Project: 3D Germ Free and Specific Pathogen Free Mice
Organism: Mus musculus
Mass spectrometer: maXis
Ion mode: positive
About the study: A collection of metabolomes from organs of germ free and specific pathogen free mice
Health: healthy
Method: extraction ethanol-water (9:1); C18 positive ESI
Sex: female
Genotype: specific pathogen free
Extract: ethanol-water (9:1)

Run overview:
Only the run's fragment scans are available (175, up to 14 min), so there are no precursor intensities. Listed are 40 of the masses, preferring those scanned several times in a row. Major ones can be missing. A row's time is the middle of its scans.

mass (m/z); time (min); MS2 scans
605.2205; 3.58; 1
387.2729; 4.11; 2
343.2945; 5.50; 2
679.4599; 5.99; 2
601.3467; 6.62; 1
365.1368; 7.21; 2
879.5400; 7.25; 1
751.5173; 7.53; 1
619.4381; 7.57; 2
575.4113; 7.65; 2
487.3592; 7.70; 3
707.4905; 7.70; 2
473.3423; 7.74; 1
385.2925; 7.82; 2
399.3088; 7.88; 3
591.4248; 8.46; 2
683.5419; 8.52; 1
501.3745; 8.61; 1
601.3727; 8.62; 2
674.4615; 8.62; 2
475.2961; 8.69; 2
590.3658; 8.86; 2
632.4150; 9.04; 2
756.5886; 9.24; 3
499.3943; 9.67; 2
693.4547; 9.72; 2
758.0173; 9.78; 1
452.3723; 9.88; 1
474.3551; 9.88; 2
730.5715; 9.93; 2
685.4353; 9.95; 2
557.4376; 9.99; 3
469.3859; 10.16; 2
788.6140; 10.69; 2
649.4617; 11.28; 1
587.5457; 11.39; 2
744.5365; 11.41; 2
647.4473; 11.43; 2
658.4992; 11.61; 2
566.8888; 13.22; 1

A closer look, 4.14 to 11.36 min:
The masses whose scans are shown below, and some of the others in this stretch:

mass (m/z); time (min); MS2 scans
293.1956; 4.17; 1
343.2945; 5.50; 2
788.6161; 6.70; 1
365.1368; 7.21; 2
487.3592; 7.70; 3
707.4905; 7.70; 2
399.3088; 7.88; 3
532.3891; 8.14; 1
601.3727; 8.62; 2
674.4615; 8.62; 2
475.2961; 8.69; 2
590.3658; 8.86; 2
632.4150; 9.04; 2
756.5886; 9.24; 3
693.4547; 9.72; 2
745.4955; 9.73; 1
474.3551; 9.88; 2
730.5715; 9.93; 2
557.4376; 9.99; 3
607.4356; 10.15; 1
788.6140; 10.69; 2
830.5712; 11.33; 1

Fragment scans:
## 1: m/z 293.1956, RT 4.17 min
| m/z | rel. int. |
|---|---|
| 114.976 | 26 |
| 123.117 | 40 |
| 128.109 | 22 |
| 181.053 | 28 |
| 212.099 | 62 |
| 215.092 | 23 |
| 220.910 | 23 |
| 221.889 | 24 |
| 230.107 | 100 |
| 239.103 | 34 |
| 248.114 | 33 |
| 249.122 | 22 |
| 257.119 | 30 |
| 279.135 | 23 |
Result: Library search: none. Formula: undetermined.

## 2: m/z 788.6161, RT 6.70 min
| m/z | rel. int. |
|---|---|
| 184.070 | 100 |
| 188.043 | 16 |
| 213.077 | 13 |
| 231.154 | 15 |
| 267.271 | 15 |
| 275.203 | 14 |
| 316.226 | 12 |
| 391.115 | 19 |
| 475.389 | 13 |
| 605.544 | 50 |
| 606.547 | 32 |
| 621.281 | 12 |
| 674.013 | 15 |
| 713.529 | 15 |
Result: Best ion formula, uncertain: C44H87NO8P+.

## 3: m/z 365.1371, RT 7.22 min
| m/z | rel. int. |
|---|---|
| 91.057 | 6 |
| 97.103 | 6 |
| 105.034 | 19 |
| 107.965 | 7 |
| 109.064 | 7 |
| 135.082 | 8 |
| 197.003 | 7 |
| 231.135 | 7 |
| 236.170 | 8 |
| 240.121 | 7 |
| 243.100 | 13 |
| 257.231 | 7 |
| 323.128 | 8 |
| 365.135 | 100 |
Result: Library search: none. Formula: undetermined. Losses from the precursor: C2H2O to 323.128.

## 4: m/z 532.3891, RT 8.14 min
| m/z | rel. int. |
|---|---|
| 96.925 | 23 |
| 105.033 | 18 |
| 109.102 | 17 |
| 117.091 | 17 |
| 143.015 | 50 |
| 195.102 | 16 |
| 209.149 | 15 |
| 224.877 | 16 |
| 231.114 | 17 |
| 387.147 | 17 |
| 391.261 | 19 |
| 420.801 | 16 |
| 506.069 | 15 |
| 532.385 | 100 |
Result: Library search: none. Formula: undetermined. Low-mass fragments fit 117.091 C6H13O2+, 109.102 C8H13+.

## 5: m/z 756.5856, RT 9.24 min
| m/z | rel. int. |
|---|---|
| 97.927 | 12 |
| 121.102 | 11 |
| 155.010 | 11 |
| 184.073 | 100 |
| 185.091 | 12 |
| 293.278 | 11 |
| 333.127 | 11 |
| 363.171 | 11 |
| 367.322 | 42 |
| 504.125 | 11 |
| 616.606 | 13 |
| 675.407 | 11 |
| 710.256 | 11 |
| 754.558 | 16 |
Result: Best ion formula, uncertain: C43H83NO7P+. This scan alone may not settle the call.
Assigned peaks:
- 616.606 C41H78NO2+ loss of C2H5O5P
- 367.322 C23H43O3+
- 363.171 C20H28O4P+
- 184.073 C5H15NO4P+
- 155.010 C3H8O5P+
- 121.102 C9H13+

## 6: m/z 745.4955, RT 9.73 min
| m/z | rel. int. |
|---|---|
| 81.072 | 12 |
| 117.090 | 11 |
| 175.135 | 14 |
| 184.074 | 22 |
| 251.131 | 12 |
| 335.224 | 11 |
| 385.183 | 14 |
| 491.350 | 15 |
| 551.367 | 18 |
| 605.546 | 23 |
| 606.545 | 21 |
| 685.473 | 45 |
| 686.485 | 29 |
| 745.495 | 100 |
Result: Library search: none. Formula: undetermined. Losses from the precursor: C2H4O2 to 685.473.

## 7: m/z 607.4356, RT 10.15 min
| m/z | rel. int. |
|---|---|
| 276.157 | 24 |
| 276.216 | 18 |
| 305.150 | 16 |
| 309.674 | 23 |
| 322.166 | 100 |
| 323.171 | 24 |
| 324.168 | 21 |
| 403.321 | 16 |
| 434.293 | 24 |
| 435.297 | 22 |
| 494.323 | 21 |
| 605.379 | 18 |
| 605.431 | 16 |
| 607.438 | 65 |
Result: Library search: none. Formula: undetermined.

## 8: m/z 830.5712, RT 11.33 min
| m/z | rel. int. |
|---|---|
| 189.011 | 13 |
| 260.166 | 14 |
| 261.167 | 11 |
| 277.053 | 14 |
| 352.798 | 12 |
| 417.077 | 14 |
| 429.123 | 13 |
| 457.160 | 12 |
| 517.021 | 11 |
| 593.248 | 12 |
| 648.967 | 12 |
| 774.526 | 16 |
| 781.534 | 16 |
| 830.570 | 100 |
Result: Best ion formula, uncertain: C46H82NNaO8P+. This scan alone may not settle the call.

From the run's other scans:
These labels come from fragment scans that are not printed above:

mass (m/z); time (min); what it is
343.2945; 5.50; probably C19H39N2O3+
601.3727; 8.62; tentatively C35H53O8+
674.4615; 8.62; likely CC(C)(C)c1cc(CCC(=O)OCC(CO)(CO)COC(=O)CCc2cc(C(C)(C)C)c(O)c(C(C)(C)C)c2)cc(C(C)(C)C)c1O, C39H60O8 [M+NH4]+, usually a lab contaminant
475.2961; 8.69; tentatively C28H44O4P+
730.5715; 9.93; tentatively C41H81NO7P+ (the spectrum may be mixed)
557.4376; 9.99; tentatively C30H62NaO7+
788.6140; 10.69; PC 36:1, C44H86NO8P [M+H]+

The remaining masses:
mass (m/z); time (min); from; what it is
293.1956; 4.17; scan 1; unassigned
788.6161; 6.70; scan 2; tentatively C44H87NO8P+
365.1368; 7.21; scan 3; unassigned
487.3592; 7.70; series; likely an ethoxylated polymer, one of a series 44.026 Da apart in neutral mass
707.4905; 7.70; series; likely an ethoxylated polymer, one of a series 44.026 Da apart in neutral mass
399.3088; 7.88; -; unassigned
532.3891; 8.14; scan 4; unassigned
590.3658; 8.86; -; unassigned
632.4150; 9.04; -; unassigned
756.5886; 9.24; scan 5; tentatively C43H83NO7P+
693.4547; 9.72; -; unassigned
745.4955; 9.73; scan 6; unassigned
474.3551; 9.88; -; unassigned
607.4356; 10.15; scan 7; unassigned
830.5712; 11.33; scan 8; tentatively C46H82NNaO8P+